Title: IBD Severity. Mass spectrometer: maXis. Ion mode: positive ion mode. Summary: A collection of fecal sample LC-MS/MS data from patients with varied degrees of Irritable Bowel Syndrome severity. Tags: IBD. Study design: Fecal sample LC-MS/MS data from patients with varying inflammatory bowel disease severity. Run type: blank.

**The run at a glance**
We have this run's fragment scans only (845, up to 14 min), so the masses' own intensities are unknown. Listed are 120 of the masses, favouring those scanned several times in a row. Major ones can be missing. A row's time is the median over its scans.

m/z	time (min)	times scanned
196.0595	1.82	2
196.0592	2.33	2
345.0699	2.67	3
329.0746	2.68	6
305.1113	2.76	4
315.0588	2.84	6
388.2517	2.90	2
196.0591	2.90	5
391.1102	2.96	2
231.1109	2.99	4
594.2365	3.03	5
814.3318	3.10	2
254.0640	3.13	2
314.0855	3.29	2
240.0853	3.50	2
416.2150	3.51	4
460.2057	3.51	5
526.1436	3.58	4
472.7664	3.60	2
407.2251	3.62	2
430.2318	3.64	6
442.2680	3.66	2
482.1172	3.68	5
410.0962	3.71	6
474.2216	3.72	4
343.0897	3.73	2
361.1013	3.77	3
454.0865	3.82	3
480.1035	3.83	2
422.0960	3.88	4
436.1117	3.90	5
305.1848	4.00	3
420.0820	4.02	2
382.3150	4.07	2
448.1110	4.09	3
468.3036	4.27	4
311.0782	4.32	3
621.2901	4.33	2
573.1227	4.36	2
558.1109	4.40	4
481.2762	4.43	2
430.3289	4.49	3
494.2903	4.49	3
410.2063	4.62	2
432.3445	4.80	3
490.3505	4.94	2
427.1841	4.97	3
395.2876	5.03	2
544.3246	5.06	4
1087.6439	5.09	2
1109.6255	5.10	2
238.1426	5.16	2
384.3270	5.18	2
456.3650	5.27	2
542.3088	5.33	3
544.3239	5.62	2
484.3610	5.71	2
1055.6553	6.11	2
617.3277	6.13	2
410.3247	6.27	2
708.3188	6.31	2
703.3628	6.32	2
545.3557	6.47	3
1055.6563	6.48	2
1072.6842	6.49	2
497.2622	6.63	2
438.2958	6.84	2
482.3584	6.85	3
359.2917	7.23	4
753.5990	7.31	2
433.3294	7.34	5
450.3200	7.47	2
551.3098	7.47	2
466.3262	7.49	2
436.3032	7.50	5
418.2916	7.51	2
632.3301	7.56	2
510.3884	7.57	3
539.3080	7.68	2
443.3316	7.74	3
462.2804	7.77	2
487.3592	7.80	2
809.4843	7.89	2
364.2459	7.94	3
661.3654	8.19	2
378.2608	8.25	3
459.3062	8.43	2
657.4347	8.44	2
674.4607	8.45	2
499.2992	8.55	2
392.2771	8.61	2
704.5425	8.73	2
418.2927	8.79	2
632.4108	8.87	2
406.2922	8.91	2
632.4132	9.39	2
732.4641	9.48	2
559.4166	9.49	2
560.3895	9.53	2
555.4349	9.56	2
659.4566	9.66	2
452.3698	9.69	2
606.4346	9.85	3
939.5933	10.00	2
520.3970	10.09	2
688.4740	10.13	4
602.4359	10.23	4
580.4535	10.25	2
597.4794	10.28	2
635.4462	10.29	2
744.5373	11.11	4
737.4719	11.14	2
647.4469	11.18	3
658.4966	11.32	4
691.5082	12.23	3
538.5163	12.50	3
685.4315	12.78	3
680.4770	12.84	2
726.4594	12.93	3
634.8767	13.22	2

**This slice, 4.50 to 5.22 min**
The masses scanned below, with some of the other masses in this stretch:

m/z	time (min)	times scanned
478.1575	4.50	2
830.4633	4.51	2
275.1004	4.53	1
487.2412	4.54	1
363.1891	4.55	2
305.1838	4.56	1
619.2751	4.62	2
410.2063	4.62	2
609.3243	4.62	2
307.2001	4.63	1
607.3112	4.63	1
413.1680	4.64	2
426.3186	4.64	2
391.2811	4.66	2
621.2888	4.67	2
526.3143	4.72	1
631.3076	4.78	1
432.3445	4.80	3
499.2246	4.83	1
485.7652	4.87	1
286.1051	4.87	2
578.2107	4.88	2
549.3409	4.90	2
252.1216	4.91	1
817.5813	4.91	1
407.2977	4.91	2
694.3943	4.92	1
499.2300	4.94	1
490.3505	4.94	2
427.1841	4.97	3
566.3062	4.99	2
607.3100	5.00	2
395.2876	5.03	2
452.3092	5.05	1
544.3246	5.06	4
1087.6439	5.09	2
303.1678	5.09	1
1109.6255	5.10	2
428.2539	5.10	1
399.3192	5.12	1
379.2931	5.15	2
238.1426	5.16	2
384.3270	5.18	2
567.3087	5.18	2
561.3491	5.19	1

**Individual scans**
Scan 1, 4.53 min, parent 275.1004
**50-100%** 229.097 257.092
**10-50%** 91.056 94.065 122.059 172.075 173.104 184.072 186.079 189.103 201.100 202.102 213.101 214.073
Ion C14H15N2O4+, likely [M+H]+ of C14H14N2O4; structure open. Confidence 0.86.
Peak formulas, by exact mass:
  94.065 C6H8N+
  122.059 C7H8NO+
  172.075 C11H10NO+
  189.103 C11H13N2O+
  201.100 C12H13N2O+
  213.101 C13H13N2O+
  229.097 C13H13N2O2+
  257.092 C14H13N2O3+

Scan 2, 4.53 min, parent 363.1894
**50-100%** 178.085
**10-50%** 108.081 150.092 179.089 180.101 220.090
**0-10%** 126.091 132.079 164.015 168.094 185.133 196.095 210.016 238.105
Ion formula C19H27N2O5+; adduct and structure open. Confidence 0.91.
Peak formulas, by exact mass:
  108.081 C7H10N+
  126.091 C7H12NO+
  132.079 C9H10N+
  150.092 C9H12NO+
  178.085 C10H12NO2+
  180.101 C10H14NO2+
  185.133 C14H17+
  196.095 C10H14NO3+
  238.105 C12H16NO4+

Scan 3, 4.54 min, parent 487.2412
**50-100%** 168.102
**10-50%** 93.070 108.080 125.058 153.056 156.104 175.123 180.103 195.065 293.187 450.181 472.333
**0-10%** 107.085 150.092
By mass alone: 150.092 C9H12NO+, 107.085 C8H11+, 93.070 C7H9+.

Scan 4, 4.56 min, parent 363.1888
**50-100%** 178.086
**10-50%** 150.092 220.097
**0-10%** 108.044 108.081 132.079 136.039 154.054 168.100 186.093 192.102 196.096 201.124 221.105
Tentative composition C19H27N2O5+. A better scan would help confirm this. Confidence 0.89.
Peak formulas, by exact mass:
  108.081 C7H10N+
  132.079 C9H10N+
  136.039 C7H6NO2+
  168.100 C9H14NO2+
  178.086 C10H12NO2+
  192.102 C11H14NO2+
  196.096 C10H14NO3+
  220.097 C12H14NO3+

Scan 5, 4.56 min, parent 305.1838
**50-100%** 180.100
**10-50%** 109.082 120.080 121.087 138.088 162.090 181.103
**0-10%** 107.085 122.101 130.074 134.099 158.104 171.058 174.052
Formula candidates: C17H25N2O3+ 0.33. By mass alone: 107.085 C8H11+.

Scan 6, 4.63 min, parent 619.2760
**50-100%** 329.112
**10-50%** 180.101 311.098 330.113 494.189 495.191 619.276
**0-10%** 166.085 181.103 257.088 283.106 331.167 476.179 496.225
Ion C33H39N4O8+, likely [M+H]+ of C33H38N4O8; structure open. Confidence 0.90. Likely class: Tetrapyrroles and derivatives.
Peak formulas, by exact mass:
  180.101 C10H14NO2+
  329.112 C17H17N2O5+
  331.167 C23H23O2+
  494.189 C26H28N3O7+
  496.225 C30H30N3O4+
  619.276 C33H39N4O8+ (precursor)

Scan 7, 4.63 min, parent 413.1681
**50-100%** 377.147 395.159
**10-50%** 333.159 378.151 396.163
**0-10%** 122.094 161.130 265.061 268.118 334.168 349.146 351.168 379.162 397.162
Ion C22H25N2O6+, likely [M+H]+ of C22H24N2O6; structure open. Confidence 0.95.
Peak formulas, by exact mass:
  265.061 C15H9N2O3+
  268.118 C13H18NO5+
  333.159 C21H21N2O2+
  351.168 C21H23N2O3+
  377.147 C22H21N2O4+
  395.159 C22H23N2O5+

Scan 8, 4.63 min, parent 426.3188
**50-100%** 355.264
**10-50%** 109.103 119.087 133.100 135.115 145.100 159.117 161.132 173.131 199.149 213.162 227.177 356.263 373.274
Ion C24H44NO5+, likely [M+NH4]+ of C24H40O5; structure open. Confidence 0.98. Likely class: Steroids and steroid derivatives.
Peak formulas, by exact mass:
  133.100 C10H13+
  135.115 C10H15+
  145.100 C11H13+
  159.117 C12H15+
  161.132 C12H17+
  173.131 C13H17+
  199.149 C15H19+
  213.162 C16H21+
  227.177 C17H23+
  355.264 C24H35O2+
  373.274 C24H37O3+
Chance of each structure for C24H40O5 [M+NH4]+:
  CC(CCC(=O)O)C1CC(O)C2C3CCC4CC(O)CCC4(C)C3C(O)CC12C, p=0.06
  3beta,5alpha,6beta-Trihydroxycholan-24-oic Acid, CC(CCC(=O)O)C1CCC2C3CC(O)C4(O)CC(O)CCC4(C)C3CCC12C, p=0.05
  1beta,3alpha,7alpha-Trihydroxy-5beta-cholan-24-oic Acid, CC(CCC(=O)O)C1CCC2C3C(O)CC4CC(O)CC(O)C4(C)C3CCC12C, p=0.05
  CC(CCC(=O)O)C1CCC2C3C(O)CC4CC(O)CCC4(CO)C3CCC12C, p=0.04
  CC(CCC(=O)O)C1CCC2C3CCC4CC(O)CCC4(CO)C3CC(O)C12C, p=0.04
  other, p=0.76

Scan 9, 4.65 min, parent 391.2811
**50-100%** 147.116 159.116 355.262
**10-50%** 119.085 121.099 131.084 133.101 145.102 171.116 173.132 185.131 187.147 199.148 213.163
Elutes with scan 8, and together they fit one molecule, C24H40O5, as [M+NH4]+ there and [M+H-H2O]+ here. So this ion is probably C24H39O4+.
Peak formulas, by exact mass:
  119.085 C9H11+
  131.084 C10H11+
  133.101 C10H13+
  147.116 C11H15+
  159.116 C12H15+
  171.116 C13H15+
  173.132 C13H17+
  185.131 C14H17+
  187.147 C14H19+
  199.148 C15H19+
  213.163 C16H21+
  355.262 C24H35O2+

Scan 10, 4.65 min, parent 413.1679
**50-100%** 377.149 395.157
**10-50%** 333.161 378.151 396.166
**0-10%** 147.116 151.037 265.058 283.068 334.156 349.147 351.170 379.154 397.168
Ion C22H25N2O6+, likely [M+H]+ of C22H24N2O6; structure open. Confidence 0.97.
Peak formulas, by exact mass:
  265.058 C15H9N2O3+
  333.161 C21H21N2O2+
  351.170 C21H23N2O3+
  377.149 C22H21N2O4+
  395.157 C22H23N2O5+

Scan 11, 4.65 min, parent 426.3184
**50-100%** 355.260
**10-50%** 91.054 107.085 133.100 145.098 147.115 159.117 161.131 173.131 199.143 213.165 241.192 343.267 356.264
[M+NH4]+ of C24H40O5: cholic acid, CC(CCC(=O)O)C1CCC2C3C(O)CC4CC(O)CCC4(C)C3CC(O)C12C, or an isomer much like it. Confidence 0.94. Likely class: Steroids and steroid derivatives.
Peak formulas, by exact mass:
  91.054 C7H7+
  107.085 C8H11+
  133.100 C10H13+
  159.117 C12H15+
  161.131 C12H17+
  173.131 C13H17+
  355.260 C24H35O2+
Chance of each structure for C24H40O5 [M+NH4]+:
  cholic acid, CC(CCC(=O)O)C1CCC2C3C(O)CC4CC(O)CCC4(C)C3CC(O)C12C, p=0.43
  Muricholic acid, CC(CCC(=O)O)C1CCC2C3C(O)C(O)C4CC(O)CCC4(C)C3CCC12C, p=0.10
  CC(CCC(=O)O)C1C(O)CC2C3C(O)CC4CCCCC4(C)C3CC(O)C21C, p=0.07
  CC(CCC(=O)O)C1CC(O)C2C3CCC4CC(O)CCC4(C)C3C(O)CC12C, p=0.05
  1,3,12-Trihydroxycholan-24-oic acid, CC(CCC(=O)O)C1CCC2C3CCC4CC(O)CC(O)C4(C)C3CC(O)C12C, p=0.04
  other, p=0.31

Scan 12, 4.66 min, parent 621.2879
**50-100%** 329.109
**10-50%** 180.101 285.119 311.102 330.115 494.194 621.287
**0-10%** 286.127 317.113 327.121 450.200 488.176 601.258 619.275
Formula candidates: C33H41N4O8+ 0.34.

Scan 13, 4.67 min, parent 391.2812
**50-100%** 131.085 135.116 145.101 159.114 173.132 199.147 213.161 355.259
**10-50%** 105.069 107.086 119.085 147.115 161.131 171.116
Comes out with scan 11, and together they fit one molecule, C24H40O5, as [M+NH4]+ there and [M+H-H2O]+ here. So this ion is probably C24H39O4+.
Peak formulas, by exact mass:
  105.069 C8H9+
  107.086 C8H11+
  119.085 C9H11+
  131.085 C10H11+
  135.116 C10H15+
  145.101 C11H13+
  147.115 C11H15+
  161.131 C12H17+
  171.116 C13H15+
  173.132 C13H17+
  199.147 C15H19+
  213.161 C16H21+
  355.259 C24H35O2+

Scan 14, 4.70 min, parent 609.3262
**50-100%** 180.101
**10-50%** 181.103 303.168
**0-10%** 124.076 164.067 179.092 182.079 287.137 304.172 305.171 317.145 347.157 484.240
Tentative composition C33H45N4O7+. Confidence 0.87. Likely class: Tetrapyrroles and derivatives.
Peak formulas, by exact mass:
  124.076 C7H10NO+
  180.101 C10H14NO2+
  303.168 C17H23N2O3+

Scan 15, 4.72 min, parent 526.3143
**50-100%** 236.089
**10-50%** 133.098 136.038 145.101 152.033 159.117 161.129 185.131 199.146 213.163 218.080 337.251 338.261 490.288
Tentative composition C28H48NO6S+. Confidence 0.55. Likely class: Steroids and steroid derivatives.
Peak formulas, by exact mass:
  136.038 C7H6NO2+
  145.101 C11H13+
  152.033 C7H6NO3+
  159.117 C12H15+
  185.131 C14H17+
  199.146 C15H19+
  213.163 C16H21+
  218.080 C12H12NO3+
  236.089 C12H14NO4+

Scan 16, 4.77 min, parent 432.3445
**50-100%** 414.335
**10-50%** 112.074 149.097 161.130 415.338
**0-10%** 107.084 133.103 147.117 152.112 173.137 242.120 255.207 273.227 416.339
Tentative composition C27H46NO3+. Confidence 0.85.
Peak formulas, by exact mass:
  107.084 C8H11+
  112.074 C6H10NO+
  147.117 C11H15+
  414.335 C27H44NO2+

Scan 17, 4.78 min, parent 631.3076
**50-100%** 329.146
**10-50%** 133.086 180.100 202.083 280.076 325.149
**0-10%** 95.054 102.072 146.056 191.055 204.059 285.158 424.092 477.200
Tentative composition C33H44N4NaO7+. This ion alone may not settle the call. Confidence 0.67.
Peak formulas, by exact mass:
  202.083 C10H13NNaO2+

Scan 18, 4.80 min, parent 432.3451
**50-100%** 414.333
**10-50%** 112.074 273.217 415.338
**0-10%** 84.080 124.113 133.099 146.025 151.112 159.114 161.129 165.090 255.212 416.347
Tentatively CC1CNC2C(C)C3C(CC4C5CCC6CC(O)CCC6(C)C5CCC43C)OC2(O)C1 or a related isomer (C27H45NO3, [M+H]+). Confidence 0.50. Likely class: Steroids and steroid derivatives.
Peak formulas, by exact mass:
  84.080 C5H10N+
  112.074 C6H10NO+
  133.099 C10H13+
  165.090 C10H13O2+
  414.333 C27H44NO2+
Chance of each structure for C27H45NO3 [M+H]+:
  CC1CNC2C(C)C3C(CC4C5CCC6CC(O)CCC6(C)C5CCC43C)OC2(O)C1, p=0.35
  CC1CNC2(CC1O)OC1CC3C4CCC5CC(O)CCC5(C)C4CCC3(C)C1C2C, p=0.06
  Peimine, CC1CCC2N(C1)CC1C3CC4C(CC(O)C5CC(O)CCC54C)C3CCC1C2(C)O, p=0.03
  other, p=0.56

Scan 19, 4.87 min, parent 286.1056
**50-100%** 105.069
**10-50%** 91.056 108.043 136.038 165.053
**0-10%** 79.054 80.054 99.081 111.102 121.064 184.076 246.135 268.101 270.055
Tentatively 2-hydroxy-5-(3-phenylpropanoylamino)benzoic acid, O=C(CCc1ccccc1)Nc1ccc(O)c(C(=O)O)c1 or a related isomer (C16H15NO4, [M+H]+). Confidence 0.50. Likely class: Benzene and substituted derivatives.
Peak formulas, by exact mass:
  79.054 C6H7+
  99.081 C6H11O+
  105.069 C8H9+
  108.043 C6H6NO+
  121.064 C8H9O+
  136.038 C7H6NO2+
  165.053 C9H9O3+
Chance of each structure for C16H15NO4 [M+H]+:
  2-hydroxy-5-(3-phenylpropanoylamino)benzoic acid, O=C(CCc1ccccc1)Nc1ccc(O)c(C(=O)O)c1, p=0.42
  other, p=0.58

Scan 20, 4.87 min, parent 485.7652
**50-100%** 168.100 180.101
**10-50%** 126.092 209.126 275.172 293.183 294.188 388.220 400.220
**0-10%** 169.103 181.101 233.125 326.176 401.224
By mass alone: 126.092 C7H12NO+.

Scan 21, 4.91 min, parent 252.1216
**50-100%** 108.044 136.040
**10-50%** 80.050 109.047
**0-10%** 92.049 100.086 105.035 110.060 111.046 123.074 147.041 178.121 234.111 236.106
Ion C13H18NO4+, likely [M+H]+ of C13H17NO4; structure open. Confidence 0.95.
Peak formulas, by exact mass:
  80.050 C5H6N+
  92.049 C6H6N+
  108.044 C6H6NO+
  110.060 C6H8NO+
  136.040 C7H6NO2+
  178.121 C11H16NO+
  234.111 C13H16NO3+

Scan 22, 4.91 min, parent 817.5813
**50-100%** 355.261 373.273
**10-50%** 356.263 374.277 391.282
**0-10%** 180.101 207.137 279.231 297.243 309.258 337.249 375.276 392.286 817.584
Ion formula C48H81O10+; adduct and structure open. Confidence 1.00. Likely class: Steroids and steroid derivatives.
Peak formulas, by exact mass:
  337.249 C24H33O+
  355.261 C24H35O2+
  373.273 C24H37O3+
  391.282 C24H39O4+
  817.584 C48H81O10+ (precursor)

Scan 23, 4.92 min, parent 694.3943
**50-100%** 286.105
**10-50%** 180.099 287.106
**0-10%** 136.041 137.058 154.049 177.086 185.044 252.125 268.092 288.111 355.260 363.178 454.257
Formula candidates: C37H60NO9S+ 0.18.

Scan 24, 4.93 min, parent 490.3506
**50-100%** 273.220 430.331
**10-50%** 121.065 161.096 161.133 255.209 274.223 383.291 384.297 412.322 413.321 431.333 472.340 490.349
Ion formula C29H48NO5+; adduct and structure open. Confidence 1.00. Likely class: Steroids and steroid derivatives.
Peak formulas, by exact mass:
  121.065 C8H9O+
  161.096 C11H13O+
  161.133 C12H17+
  255.209 C19H27+
  273.220 C19H29O+
  383.291 C26H39O2+
  412.322 C27H42NO2+
  413.321 C24H45O5+
  430.331 C27H44NO3+
  472.340 C29H46NO4+
  490.349 C29H48NO5+ (precursor)

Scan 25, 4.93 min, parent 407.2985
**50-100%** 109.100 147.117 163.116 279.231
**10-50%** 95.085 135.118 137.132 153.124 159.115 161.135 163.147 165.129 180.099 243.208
By mass alone: 147.117 C11H15+, 137.132 C10H17+, 95.085 C7H11+.

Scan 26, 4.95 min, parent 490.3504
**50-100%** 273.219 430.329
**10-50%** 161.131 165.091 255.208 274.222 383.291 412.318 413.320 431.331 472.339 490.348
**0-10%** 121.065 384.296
Ion C29H48NO5+, likely [M+H]+ of C29H47NO5; structure open. Confidence 0.94. Likely class: Steroids and steroid derivatives.
Peak formulas, by exact mass:
  121.065 C8H9O+
  161.131 C12H17+
  165.091 C10H13O2+
  255.208 C19H27+
  273.219 C19H29O+
  383.291 C26H39O2+
  412.318 C27H42NO2+
  430.329 C27H44NO3+
  472.339 C29H46NO4+
  490.348 C29H48NO5+ (precursor)
Chance of each structure for C29H47NO5 [M+H]+:
  CC(=O)OC1CC(CO)CNC12OC1CC3C4CCC5CC(O)CCC5(C)C4CCC3(C)C1C2C (in silico), p=0.15
  CC(=O)OC1CCC2(C)C(CCC3C2CCC2(C)C3CC3OC4(NCC(CO)CC4O)C(C)C32)C1 (in silico), p=0.03
  other, p=0.82

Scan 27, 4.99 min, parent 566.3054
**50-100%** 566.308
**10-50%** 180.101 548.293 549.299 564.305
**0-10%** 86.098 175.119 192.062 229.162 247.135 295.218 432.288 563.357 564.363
Ion C31H45NNaO7+, likely [M+Na]+ of C31H45NO7; structure open. Confidence 0.90. Likely class: Steroids and steroid derivatives. This ion alone may not settle the call.
Peak formulas, by exact mass:
  180.101 C10H14NO2+
  192.062 C8H11NNaO3+
  548.293 C31H43NNaO6+
  566.308 C31H45NNaO7+ (precursor)

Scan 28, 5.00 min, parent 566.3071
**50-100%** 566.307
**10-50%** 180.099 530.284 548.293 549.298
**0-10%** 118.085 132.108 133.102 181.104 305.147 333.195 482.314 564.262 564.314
Ion C31H45NNaO7+, likely [M+Na]+ of C31H45NO7; structure open. Confidence 0.89. Likely class: Steroids and steroid derivatives. This ion alone may not settle the call.
Peak formulas, by exact mass:
  118.085 C5H12NO2+
  133.102 C10H13+
  180.099 C8H15NNaO2+
  305.147 C19H22NaO2+
  548.293 C31H43NNaO6+
  566.307 C31H45NNaO7+ (precursor)

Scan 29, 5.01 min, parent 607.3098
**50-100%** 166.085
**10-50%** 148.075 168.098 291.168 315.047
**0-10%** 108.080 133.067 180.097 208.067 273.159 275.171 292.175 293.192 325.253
Tentative composition C33H43N4O7+. Confidence 0.83.
Peak formulas, by exact mass:
  108.080 C7H10N+
  148.075 C9H10NO+
  166.085 C9H12NO2+
  168.098 C4H14N3O4+
  180.097 C5H14N3O4+
  273.159 C16H21N2O2+
  275.171 C11H23N4O4+
  291.168 C16H23N2O3+
  292.175 C13H26NO6+
  293.192 C14H29O6+
  325.253 C23H33O+

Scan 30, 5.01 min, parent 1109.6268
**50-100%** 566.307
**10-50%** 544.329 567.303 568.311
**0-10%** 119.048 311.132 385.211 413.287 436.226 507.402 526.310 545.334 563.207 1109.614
Ion formula C62H90N2NaO14+; adduct and structure open. This ion alone may not settle the call. Much of the strong signal is not assigned to this ion.

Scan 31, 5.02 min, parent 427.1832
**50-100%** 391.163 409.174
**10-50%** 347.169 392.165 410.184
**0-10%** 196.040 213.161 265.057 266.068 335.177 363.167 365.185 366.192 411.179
Ion C23H27N2O6+, likely [M+H]+ of C23H26N2O6; structure open. Confidence 0.93. Likely class: Diazanaphthalenes.
Peak formulas, by exact mass:
  365.185 C22H25N2O3+
  391.163 C23H23N2O4+
  409.174 C23H25N2O5+

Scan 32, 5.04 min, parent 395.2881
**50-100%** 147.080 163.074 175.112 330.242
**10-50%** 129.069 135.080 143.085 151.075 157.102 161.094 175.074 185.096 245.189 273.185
Tentative composition C22H39N2O4+. This spectrum alone may not be enough to confirm it. Confidence 0.63.
Peak formulas, by exact mass:
  129.069 C10H9+
  135.080 C9H11O+
  143.085 C11H11+
  147.080 C10H11O+
  151.075 C9H11O2+
  161.094 C11H13O+
  163.074 C10H11O2+
  175.074 C11H11O2+
  175.112 C12H15O+
  185.096 C13H13O+
  245.189 C17H25O+
  330.242 C21H32NO2+

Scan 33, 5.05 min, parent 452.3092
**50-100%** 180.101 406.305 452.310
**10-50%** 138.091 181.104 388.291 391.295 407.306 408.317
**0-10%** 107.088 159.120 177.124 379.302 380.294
Losses from the precursor: CO2 to 408.317, CH2O2 to 406.305, CH2O2 + H2O to 388.291.

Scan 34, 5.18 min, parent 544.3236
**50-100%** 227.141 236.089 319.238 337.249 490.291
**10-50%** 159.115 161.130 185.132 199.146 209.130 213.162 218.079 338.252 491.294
Appears at about the same time as scan 27, and together they fit one molecule, C31H45NO7, as [M+Na]+ there and [M+H]+ here. The ion is then C31H46NO7+.
Peak formulas, by exact mass:
  159.115 C12H15+
  185.132 C14H17+
  199.146 C15H19+
  209.130 C16H17+
  213.162 C16H21+
  227.141 C16H19O+
  236.089 C12H14NO4+
  490.291 C31H40NO4+

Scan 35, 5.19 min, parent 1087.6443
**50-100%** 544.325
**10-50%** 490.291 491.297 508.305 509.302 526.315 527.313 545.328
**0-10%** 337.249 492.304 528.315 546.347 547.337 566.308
Ion formula C62H91N2O14+; adduct and structure open. Much of the strong signal is not assigned to this ion.

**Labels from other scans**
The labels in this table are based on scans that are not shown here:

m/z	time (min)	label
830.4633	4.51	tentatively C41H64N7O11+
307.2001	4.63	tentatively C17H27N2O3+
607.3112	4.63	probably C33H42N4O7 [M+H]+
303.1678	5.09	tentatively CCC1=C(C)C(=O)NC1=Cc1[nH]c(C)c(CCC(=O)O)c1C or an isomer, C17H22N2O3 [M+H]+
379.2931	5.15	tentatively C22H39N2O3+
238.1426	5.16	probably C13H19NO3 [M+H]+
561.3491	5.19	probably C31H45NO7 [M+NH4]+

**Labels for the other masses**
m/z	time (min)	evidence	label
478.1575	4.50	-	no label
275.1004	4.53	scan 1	probably C14H14N2O4 [M+H]+
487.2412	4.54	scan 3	no label
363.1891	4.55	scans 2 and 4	C19H27N2O5+
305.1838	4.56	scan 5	no label
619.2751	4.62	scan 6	probably C33H38N4O8 [M+H]+
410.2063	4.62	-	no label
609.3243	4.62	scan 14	tentatively C33H45N4O7+
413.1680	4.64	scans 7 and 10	probably C22H24N2O6 [M+H]+
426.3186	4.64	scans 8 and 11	cholic acid or an isomer, C24H40O5 [M+NH4]+
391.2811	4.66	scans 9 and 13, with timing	probably [M+H-H2O]+ of the molecule that gives 426.3186 (cholic acid or an isomer)
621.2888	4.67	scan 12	no label
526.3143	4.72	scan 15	tentatively C28H48NO6S+
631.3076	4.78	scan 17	tentatively C33H44N4NaO7+
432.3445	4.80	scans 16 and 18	tentatively CC1CNC2C(C)C3C(CC4C5CCC6CC(O)CCC6(C)C5CCC43C)OC2(O)C1 or an isomer, C27H45NO3 [M+H]+
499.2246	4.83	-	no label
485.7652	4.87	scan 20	no label
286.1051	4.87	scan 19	tentatively 2-hydroxy-5-(3-phenylpropanoylamino)benzoic acid or an isomer, C16H15NO4 [M+H]+
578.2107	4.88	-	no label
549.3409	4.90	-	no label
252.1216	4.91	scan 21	probably C13H17NO4 [M+H]+
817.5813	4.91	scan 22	C48H81O10+
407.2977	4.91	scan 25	no label
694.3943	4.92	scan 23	no label
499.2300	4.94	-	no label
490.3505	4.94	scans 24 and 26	probably C29H47NO5 [M+H]+
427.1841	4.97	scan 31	probably C23H26N2O6 [M+H]+
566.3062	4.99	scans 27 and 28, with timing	probably [M+Na]+ of the molecule that gives 544.3246 (C31H45NO7)
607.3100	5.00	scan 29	tentatively C33H43N4O7+
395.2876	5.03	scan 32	tentatively C22H39N2O4+
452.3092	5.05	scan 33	no label
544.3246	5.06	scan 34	probably C31H45NO7 [M+H]+
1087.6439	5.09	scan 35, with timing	probably [2M+H]+ of the molecule that gives 544.3246 (C31H45NO7)
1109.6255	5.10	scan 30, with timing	probably [2M+Na]+ of the molecule that gives 544.3246 (C31H45NO7)
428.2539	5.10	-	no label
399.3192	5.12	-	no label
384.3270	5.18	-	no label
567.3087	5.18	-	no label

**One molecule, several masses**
- At 4.64 min, 2 masses probably come from one molecule, cholic acid or an isomer (C24H40O5): 426.3186 [M+NH4]+ and 391.2811 [M+H-H2O]+.
- At 5.06 min, 4 masses probably come from one molecule, C31H45NO7: 544.3246 [M+H]+, 566.3062 [M+Na]+, 1087.6439 [2M+H]+ and 1109.6255 [2M+Na]+.